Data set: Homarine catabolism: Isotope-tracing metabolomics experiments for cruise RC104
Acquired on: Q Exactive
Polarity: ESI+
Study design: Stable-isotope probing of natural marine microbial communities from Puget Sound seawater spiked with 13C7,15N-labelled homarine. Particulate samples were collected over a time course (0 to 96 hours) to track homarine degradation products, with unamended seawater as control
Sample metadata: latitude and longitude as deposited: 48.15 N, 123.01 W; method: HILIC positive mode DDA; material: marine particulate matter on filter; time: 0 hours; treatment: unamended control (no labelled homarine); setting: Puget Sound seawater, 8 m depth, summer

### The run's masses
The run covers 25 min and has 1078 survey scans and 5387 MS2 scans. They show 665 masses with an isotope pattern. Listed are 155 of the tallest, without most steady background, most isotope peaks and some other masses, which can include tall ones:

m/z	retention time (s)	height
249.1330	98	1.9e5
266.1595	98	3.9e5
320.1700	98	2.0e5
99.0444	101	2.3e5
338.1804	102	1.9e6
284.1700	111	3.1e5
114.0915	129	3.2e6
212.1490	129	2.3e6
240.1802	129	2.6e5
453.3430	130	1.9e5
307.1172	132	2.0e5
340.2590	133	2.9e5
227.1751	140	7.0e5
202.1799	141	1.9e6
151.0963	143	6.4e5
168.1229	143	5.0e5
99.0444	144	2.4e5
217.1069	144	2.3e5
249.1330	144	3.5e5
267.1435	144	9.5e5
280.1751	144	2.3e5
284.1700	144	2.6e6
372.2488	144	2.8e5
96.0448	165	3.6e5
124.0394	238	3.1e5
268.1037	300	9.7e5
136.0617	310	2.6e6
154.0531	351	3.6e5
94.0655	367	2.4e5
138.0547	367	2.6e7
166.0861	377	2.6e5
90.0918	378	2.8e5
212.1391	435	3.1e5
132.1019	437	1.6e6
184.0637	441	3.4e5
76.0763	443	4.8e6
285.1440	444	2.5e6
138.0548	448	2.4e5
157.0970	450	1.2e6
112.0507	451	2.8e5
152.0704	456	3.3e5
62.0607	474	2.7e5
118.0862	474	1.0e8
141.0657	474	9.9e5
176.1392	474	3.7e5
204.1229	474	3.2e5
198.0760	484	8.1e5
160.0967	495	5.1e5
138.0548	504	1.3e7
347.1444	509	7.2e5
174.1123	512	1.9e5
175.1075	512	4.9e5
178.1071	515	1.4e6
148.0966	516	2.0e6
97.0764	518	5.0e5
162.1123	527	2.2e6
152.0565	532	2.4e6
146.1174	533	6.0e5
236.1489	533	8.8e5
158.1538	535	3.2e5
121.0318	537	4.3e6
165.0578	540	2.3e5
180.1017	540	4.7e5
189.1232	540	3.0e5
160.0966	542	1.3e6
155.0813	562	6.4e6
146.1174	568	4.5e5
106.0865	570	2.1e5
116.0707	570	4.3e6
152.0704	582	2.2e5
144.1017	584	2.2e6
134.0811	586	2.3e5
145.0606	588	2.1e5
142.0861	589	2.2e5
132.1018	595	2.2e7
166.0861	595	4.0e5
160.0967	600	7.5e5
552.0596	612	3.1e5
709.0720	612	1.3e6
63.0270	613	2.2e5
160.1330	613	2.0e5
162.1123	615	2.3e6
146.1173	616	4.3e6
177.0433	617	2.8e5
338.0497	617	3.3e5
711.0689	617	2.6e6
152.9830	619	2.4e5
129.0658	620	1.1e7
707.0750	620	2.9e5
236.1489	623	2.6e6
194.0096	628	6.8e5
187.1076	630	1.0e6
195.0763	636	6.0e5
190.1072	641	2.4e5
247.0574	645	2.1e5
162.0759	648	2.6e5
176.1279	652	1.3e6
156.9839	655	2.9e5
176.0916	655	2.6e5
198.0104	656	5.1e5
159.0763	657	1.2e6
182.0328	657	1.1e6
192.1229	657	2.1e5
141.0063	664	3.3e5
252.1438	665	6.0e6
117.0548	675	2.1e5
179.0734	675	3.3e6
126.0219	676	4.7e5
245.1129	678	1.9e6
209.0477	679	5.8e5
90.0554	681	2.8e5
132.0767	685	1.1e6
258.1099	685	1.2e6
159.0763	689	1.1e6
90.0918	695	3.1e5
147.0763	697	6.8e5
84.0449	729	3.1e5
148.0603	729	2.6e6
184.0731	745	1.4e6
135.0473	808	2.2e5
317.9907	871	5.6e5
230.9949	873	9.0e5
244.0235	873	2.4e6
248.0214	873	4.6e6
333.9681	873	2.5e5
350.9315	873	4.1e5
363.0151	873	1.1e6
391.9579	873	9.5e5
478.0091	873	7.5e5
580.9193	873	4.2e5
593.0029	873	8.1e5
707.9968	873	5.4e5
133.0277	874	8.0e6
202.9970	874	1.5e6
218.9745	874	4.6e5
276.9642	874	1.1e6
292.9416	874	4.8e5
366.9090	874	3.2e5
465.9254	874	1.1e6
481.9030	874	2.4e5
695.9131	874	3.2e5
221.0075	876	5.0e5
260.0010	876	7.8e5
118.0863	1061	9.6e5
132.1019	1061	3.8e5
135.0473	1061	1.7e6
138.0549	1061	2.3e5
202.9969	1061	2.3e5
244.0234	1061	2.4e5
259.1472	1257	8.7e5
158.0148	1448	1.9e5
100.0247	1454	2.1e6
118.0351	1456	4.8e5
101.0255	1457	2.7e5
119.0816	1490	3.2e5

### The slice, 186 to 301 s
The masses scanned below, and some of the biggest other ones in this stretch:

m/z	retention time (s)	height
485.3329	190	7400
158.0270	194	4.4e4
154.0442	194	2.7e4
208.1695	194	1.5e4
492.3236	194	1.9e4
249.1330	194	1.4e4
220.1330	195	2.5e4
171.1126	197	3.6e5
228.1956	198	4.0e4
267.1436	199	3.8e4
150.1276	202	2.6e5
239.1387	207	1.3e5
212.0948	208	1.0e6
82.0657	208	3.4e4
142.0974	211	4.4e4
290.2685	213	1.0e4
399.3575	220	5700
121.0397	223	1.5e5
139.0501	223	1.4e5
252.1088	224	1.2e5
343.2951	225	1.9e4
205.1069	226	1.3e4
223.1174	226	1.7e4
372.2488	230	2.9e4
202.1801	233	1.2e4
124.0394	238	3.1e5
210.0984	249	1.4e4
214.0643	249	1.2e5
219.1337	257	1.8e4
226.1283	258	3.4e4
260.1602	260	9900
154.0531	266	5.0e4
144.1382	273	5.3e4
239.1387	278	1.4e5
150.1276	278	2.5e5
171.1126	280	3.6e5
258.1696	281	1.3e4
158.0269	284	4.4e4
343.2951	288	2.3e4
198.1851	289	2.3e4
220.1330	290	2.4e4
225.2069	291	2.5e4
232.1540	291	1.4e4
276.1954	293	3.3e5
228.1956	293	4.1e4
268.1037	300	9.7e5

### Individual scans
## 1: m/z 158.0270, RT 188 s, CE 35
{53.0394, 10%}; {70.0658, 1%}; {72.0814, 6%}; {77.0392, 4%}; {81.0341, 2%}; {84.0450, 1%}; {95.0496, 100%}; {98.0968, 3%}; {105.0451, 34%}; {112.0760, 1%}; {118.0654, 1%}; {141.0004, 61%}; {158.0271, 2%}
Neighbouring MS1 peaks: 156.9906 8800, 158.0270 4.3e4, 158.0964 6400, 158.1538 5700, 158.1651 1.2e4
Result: [M+H]+ of Benzenesulfonamide (C6H7NO2S); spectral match. N=S(=O)(O)c1ccccc1

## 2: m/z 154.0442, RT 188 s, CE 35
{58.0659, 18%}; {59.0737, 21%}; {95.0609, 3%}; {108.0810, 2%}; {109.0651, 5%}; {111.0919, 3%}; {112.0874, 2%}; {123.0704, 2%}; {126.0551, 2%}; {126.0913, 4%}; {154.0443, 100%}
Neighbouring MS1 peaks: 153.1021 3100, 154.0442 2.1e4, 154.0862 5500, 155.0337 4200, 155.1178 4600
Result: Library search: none. No confident formula. Fragments with one fitting formula: 109.0651 C7H9O+, 95.0609 C5H7N2+.

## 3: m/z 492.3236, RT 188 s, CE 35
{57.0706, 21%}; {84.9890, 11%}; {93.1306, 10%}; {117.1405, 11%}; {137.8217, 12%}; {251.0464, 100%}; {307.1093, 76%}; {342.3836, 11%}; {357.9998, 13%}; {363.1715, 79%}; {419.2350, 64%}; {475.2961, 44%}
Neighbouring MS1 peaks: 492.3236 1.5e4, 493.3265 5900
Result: Ion C28H47NO4P+, likely [M+NH4]+ of C28H43O4P; structure open.

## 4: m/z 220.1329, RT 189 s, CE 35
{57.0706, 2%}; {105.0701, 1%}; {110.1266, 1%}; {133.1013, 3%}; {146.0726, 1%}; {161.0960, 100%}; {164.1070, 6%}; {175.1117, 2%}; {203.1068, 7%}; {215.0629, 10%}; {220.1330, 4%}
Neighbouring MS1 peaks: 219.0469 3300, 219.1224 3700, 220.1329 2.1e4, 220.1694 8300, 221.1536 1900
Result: Ion formula C13H18NO2+; adduct and structure open. (p = 0.98)

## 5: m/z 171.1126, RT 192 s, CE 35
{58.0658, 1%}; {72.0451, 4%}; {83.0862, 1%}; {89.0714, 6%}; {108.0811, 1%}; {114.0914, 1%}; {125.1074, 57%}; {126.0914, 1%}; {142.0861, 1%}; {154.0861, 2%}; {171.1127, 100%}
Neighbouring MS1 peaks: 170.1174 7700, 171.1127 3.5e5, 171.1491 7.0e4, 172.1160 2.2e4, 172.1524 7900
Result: Ion C8H15N2O2+, likely [M+H]+ of C8H14N2O2; structure open. (p = 0.85) Class: Carboxylic acids and derivatives.

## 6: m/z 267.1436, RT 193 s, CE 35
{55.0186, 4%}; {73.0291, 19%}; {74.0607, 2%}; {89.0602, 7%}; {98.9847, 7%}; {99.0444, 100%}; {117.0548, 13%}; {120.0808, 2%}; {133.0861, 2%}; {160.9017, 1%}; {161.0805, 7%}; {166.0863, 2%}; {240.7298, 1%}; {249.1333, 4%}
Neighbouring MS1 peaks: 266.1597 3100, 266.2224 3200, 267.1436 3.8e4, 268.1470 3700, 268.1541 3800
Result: Ion C11H23O7+, likely [M+H]+ of C11H22O7; structure open. (p = 0.99).
Possible structures for C11H22O7 [M+H]+ (probability):
- 0.04 O=C(O)CCOCCOCCOCCOCCO (in silico)
- 0.03 O=C(CCO)OCCOCCOCCOCCO (in silico)
- 0.03 O=C(CCOCCO)OCCOCCOCCO (in silico)
- 0.90 none of these

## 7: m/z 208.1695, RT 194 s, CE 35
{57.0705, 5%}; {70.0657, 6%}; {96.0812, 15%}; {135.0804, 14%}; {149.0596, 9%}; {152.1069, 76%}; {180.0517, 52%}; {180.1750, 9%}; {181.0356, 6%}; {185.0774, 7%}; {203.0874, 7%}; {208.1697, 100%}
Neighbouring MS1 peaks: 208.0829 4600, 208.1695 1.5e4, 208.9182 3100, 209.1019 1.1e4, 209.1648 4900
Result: Ion formula C13H22NO+; adduct and structure open. (p = 0.97)

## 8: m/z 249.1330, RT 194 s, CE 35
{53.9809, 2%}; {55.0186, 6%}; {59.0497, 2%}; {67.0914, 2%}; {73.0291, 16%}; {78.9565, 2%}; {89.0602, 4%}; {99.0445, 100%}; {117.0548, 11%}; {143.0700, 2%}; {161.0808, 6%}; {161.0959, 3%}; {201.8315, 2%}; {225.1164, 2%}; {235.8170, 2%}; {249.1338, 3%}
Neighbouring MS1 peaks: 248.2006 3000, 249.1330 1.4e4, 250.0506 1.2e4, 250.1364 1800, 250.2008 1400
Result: Ion formula C11H21O6+; adduct and structure open. (p = 0.99)

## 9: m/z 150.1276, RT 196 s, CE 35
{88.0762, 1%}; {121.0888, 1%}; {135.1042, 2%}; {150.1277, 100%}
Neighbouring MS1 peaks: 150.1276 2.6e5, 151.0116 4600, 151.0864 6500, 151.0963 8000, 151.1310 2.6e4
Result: Ion formula C10H16N+; adduct and structure open. (p = 1.00)

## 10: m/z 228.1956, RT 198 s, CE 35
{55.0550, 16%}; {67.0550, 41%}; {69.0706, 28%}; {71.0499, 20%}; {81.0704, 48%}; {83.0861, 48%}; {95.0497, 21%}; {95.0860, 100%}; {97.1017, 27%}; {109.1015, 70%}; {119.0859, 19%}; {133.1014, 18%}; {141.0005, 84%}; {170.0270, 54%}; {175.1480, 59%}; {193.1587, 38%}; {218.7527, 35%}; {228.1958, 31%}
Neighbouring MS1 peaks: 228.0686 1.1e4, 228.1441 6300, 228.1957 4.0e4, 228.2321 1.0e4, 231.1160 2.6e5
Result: Ion formula C13H26NO2+; adduct and structure open. (p = 1.00)

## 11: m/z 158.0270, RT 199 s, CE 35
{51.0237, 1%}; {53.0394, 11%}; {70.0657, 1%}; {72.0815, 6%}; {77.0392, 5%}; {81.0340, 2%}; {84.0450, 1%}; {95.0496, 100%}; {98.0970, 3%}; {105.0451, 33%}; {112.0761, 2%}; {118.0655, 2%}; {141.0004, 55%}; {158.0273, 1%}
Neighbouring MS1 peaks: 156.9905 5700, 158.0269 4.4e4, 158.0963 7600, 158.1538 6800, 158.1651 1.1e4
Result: C6H7NO2S, seen as [M+H]+. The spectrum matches Benzenesulfonamide, N=S(=O)(O)c1ccccc1 (MSI level 2). No standard was run, so an isomer is possible.

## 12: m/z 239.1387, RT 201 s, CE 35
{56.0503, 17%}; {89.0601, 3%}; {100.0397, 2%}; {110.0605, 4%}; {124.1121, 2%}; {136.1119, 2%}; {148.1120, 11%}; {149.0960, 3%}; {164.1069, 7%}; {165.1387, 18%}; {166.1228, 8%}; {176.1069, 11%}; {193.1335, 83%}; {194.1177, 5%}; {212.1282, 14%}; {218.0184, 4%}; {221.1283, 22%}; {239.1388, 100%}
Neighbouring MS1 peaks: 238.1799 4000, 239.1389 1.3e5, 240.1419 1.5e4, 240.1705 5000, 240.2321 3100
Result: Ion formula C12H19N2O3+; adduct and structure open. (p = 0.98) Class: Carboxylic acids and derivatives.

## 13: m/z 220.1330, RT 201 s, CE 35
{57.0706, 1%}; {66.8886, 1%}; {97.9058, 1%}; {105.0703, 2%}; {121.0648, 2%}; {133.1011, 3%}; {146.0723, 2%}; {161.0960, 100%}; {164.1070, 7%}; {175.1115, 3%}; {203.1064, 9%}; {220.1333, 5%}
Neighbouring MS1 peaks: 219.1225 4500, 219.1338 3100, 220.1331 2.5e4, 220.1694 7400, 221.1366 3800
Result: Ion formula C13H18NO2+; adduct and structure open. (p = 0.98)

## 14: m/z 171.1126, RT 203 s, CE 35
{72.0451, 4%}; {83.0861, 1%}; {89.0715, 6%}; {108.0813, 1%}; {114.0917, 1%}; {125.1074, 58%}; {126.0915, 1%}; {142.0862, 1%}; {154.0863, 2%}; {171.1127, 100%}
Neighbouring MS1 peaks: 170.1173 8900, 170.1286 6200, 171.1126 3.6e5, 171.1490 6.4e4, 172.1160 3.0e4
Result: Ion C8H15N2O2+, likely [M+H]+ of C8H14N2O2; structure open. (p = 0.85) Class: Carboxylic acids and derivatives.

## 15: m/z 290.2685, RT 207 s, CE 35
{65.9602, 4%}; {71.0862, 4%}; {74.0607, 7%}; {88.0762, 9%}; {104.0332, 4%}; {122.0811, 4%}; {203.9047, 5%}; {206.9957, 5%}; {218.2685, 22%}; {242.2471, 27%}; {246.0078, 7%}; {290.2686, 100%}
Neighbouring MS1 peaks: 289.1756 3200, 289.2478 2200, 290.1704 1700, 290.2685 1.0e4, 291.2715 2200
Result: Tentative composition C16H36NO3+. A better scan would help confirm this.

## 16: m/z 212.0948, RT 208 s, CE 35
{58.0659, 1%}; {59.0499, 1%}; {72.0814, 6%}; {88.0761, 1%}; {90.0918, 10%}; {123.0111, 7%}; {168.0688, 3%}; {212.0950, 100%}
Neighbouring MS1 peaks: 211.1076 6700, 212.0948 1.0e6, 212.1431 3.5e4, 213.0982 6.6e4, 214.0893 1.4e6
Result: Ion formula C7H18NO4S+; adduct and structure open. (p = 1.00) Class: Organic sulfonic acids and derivatives.

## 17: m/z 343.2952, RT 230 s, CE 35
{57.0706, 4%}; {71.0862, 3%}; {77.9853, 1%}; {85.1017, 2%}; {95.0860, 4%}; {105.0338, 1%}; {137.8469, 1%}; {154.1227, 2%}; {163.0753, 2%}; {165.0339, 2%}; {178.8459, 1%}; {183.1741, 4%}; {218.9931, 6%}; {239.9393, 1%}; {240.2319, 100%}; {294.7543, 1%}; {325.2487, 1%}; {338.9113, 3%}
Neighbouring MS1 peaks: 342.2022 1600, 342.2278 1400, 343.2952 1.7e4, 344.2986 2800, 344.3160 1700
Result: Ion formula C19H39N2O3+; adduct and structure open.

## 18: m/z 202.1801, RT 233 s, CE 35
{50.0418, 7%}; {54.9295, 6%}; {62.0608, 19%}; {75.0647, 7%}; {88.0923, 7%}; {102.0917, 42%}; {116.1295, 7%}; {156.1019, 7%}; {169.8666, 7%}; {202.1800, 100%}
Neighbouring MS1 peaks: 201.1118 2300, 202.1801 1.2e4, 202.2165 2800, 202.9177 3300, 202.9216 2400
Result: Likely 4-Hydroxy-1-(2-hydroxyethyl)-2,2,6,6-tetramethylpiperidine, CC1(C)CC(O)CC(C)(C)N1CCO (C11H23NO2, [M+H]+). (p = 0.82).
Possible structures for C11H23NO2 [M+H]+ (probability):
- 0.82 4-Hydroxy-1-(2-hydroxyethyl)-2,2,6,6-tetramethylpiperidine, CC1(C)CC(O)CC(C)(C)N1CCO
- 0.18 none of these

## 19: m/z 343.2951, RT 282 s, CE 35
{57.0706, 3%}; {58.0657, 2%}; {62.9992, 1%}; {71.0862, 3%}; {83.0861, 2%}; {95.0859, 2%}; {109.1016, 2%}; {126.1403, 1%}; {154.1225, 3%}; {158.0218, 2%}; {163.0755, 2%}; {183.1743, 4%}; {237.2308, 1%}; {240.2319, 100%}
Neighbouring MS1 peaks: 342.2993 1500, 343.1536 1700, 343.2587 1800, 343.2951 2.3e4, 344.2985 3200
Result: Lauramidopropyl betaine, C19H38N2O3, [M+H]+, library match (level 2). SMILES CCCCCCCCCCCC(=O)NCCC[N+](C)(C)CC(=O)[O-] The spectrum does not place double bonds or branches. Belongs to Organic acids and derivatives > Carboxylic acids and derivatives.

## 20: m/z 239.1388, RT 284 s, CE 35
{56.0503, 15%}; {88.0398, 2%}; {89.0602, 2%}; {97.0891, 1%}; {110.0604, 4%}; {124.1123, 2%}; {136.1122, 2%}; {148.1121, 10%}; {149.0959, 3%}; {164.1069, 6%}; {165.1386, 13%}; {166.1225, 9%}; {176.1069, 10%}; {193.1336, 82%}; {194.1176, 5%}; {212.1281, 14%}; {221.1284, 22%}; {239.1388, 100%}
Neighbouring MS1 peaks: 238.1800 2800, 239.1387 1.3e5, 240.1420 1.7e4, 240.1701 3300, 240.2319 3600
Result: Ion formula C12H19N2O3+; adduct and structure open. (p = 0.98). Class: Carboxylic acids and derivatives.
Possible structures for C12H18N2O3 [M+H]+ (probability):
- 0.04 O=C(O)C1C2CNCC(C2)C2CCCC(=O)N21
- 0.04 2-amino-6-(2-formyl-5-methylpyrrol-1-yl)hexanoic acid, Cc1ccc(C=O)n1CCCCC(N)C(=O)O (in silico)
- 0.03 O=C(O)C1CC2(CN1)CC1(CCCC1)NC2=O
- 0.89 none of these

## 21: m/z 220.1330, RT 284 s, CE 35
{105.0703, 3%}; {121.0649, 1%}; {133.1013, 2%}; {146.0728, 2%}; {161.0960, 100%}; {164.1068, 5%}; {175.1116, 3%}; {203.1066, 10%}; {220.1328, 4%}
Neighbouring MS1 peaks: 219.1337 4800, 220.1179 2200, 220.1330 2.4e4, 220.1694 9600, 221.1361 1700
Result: Ion formula C13H18NO2+; adduct and structure open. (p = 0.98)

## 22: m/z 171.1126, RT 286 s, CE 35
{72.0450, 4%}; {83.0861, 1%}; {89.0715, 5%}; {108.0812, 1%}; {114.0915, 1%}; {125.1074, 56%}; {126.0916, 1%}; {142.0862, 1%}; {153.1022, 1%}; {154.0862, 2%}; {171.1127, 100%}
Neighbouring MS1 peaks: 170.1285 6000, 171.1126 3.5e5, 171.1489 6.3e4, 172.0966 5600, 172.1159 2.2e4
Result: Ion formula C8H15N2O2+; adduct and structure open. (p = 0.99)

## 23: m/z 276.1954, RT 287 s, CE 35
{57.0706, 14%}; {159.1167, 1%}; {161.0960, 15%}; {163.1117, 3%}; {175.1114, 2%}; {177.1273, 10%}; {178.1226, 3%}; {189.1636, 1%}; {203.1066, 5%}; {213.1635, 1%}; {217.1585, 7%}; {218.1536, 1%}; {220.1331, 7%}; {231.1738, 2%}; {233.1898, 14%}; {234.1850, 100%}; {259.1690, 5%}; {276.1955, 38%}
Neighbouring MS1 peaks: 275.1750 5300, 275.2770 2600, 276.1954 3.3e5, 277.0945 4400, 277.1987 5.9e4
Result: Ion formula C17H26NO2+; adduct and structure open. (p = 0.93).
Possible structures for C17H25NO2 [M+H]+ (probability):
- 0.10 CC(C)(C)c1cc(C2CC(=O)N2)cc(C(C)(C)C)c1O (in silico)
- 0.03 3-(3,5-ditert-butyl-2-hydroxyphenyl)prop-2-enamide, CC(C)(C)c1cc(C=CC(N)=O)c(O)c(C(C)(C)C)c1
- 0.87 none of these

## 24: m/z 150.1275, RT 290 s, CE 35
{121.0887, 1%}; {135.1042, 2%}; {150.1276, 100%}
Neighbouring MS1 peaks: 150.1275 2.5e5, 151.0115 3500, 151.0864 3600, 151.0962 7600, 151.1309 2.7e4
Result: Ion formula C10H16N+; adduct and structure open. (p = 1.00)

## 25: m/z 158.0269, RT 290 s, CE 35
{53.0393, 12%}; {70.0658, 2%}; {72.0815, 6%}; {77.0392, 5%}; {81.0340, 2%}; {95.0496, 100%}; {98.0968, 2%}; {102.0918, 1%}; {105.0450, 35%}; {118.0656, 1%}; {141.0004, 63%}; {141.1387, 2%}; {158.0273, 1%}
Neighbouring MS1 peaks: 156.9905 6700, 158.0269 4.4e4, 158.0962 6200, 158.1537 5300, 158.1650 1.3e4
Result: [M+H]+, C6H7NO2S, N=S(=O)(O)c1ccccc1, Benzenesulfonamide [level 2]

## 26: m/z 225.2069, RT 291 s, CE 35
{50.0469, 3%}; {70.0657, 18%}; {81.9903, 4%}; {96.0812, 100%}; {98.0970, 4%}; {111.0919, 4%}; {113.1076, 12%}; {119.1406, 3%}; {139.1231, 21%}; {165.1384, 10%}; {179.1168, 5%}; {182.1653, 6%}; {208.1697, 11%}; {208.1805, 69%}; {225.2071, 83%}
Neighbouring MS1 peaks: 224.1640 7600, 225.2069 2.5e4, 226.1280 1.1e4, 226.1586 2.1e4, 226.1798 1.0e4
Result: Ion C12H25N4+, likely [M+H]+ of C12H24N4; structure open. (p = 0.92).
Possible structures for C12H24N4 [M+H]+ (probability):
- 0.14 CC1CC2NC(C)NC3NC(C)CC(N1)C23
- 0.10 5,12-dimethyl-1,4,8,11-tetrazacyclotetradeca-4,11-diene, CC1=NCCNCCC(C)=NCCNCC1
- 0.04 CC1CC2NC(C)CC3NC(C)CC(N1)N32
- 0.72 none of these

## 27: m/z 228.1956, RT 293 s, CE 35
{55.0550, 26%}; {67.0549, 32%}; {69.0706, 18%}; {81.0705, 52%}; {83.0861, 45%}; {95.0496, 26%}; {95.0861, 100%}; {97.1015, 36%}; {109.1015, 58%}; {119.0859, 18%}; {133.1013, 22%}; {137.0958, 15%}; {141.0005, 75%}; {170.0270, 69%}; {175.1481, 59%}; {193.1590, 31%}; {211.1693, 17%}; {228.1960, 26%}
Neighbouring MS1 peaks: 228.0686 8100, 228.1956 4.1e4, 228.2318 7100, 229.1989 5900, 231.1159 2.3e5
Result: Ion formula C13H26NO2+; adduct and structure open. (p = 1.00)

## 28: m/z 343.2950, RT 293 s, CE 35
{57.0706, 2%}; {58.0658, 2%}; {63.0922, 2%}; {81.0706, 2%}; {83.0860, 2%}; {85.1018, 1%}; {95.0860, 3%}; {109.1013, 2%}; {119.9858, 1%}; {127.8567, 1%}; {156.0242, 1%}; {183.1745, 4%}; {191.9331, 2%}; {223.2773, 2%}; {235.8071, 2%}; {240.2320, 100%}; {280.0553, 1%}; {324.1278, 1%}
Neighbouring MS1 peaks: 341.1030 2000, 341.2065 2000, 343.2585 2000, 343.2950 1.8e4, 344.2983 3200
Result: C19H38N2O3, seen as [M+H]+. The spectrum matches Lauramidopropyl betaine, CCCCCCCCCCCC(=O)NCCC[N+](C)(C)CC(=O)[O-] (MSI level 2). Chain, branch and double-bond positions are not determined. (Organic acids and derivatives / Carboxylic acids and derivatives)

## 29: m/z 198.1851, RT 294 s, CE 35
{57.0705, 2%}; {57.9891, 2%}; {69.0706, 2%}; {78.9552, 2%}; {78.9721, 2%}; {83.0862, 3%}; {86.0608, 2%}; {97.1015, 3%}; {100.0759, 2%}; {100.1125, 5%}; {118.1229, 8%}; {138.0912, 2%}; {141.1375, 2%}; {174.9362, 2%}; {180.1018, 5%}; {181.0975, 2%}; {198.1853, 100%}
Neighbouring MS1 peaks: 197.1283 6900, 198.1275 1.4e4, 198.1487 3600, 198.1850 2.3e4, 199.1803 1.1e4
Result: Ion formula C12H24NO+; adduct and structure open. (p = 0.93).
Possible structures for C12H23NO [M+H]+ (probability):
- 0.39 Azacyclotridecan-2-one, O=C1CCCCCCCCCCCN1
- 0.03 2-[butyl(4-methylpent-1-yn-3-yl)amino]ethanol, C#CC(C(C)C)N(CCO)CCCC
- 0.58 none of these

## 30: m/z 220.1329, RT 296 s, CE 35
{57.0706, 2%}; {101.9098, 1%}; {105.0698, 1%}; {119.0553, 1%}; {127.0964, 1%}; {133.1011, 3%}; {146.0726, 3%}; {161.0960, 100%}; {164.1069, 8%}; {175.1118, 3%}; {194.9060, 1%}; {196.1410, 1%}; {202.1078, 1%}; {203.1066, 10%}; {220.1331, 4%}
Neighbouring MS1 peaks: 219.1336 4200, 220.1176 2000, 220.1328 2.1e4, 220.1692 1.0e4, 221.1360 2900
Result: Ion formula C13H18NO2+; adduct and structure open. (p = 0.98)

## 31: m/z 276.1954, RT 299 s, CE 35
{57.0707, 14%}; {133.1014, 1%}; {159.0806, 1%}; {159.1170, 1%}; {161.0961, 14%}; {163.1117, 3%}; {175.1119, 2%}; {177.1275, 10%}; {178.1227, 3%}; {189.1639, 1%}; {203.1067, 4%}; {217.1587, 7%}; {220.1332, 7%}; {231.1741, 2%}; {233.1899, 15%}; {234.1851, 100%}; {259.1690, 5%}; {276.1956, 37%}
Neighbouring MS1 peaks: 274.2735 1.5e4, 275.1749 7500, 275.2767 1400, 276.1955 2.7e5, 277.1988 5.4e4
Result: Ion formula C17H26NO2+; adduct and structure open. (p = 0.93).
Possible structures for C17H25NO2 [M+H]+ (probability):
- 0.10 CC(C)(C)c1cc(C2CC(=O)N2)cc(C(C)(C)C)c1O (in silico)
- 0.03 3-(3,5-ditert-butyl-2-hydroxyphenyl)prop-2-enamide, CC(C)(C)c1cc(C=CC(N)=O)c(O)c(C(C)(C)C)c1
- 0.87 none of these

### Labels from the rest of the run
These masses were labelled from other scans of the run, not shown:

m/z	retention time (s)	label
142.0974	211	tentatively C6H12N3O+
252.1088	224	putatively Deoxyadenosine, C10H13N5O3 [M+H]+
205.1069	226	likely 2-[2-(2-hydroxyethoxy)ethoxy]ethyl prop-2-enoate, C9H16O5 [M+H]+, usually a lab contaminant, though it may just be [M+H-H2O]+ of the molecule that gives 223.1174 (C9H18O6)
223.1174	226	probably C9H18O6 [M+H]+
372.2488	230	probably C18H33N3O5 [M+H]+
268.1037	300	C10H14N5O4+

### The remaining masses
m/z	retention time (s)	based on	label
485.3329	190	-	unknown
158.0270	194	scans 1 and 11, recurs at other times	putatively Benzenesulfonamide, C6H7NO2S [M+H]+ (perhaps background, or a peak's tail)
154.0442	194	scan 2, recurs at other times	unknown (perhaps background, or a peak's tail)
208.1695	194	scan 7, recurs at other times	C13H22NO+ (perhaps background, or a peak's tail)
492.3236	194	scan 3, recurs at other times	probably C28H43O4P [M+NH4]+ (perhaps background, or a peak's tail)
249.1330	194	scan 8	C11H21O6+
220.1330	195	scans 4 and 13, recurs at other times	C13H18NO2+ (perhaps background, or a peak's tail)
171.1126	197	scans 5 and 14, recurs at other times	probably C8H14N2O2 [M+H]+ (perhaps background, or a peak's tail)
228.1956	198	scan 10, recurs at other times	C13H26NO2+ (perhaps background, or a peak's tail)
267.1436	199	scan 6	probably C11H22O7 [M+H]+
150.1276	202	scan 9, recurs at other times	C10H16N+ (perhaps background, or a peak's tail)
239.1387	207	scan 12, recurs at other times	C12H19N2O3+ (perhaps background, or a peak's tail)
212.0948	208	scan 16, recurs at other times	C7H18NO4S+ (perhaps background, or a peak's tail)
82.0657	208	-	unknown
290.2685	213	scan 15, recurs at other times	tentatively C16H36NO3+ (perhaps background, or a peak's tail)
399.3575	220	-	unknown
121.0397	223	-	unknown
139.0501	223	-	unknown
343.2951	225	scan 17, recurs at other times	probably C19H39N2O3+ (perhaps background, or a peak's tail)
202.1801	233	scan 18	likely 4-Hydroxy-1-(2-hydroxyethyl)-2,2,6,6-tetramethylpiperidine, C11H23NO2 [M+H]+, usually a lab contaminant
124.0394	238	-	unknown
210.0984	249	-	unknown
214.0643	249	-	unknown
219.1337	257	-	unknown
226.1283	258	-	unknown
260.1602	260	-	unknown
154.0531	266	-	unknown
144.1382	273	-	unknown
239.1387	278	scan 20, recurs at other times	C12H19N2O3+ (perhaps background, or a peak's tail)
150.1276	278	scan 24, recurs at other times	C10H16N+ (perhaps background, or a peak's tail)
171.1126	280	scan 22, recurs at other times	C8H15N2O2+ (perhaps background, or a peak's tail)
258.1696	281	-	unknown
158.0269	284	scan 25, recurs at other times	putatively Benzenesulfonamide, C6H7NO2S [M+H]+ (perhaps background, or a peak's tail)
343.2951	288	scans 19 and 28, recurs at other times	putatively Lauramidopropyl betaine or an isomer, C19H38N2O3 [M+H]+, usually a lab contaminant (perhaps background, or a peak's tail)
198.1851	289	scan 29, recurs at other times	C12H24NO+ (perhaps background, or a peak's tail)
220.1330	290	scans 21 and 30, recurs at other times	C13H18NO2+ (perhaps background, or a peak's tail)
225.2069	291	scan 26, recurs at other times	probably C12H24N4 [M+H]+ (perhaps background, or a peak's tail)
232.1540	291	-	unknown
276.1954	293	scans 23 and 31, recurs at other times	C17H26NO2+ (perhaps background, or a peak's tail)
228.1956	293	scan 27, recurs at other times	C13H26NO2+ (perhaps background, or a peak's tail)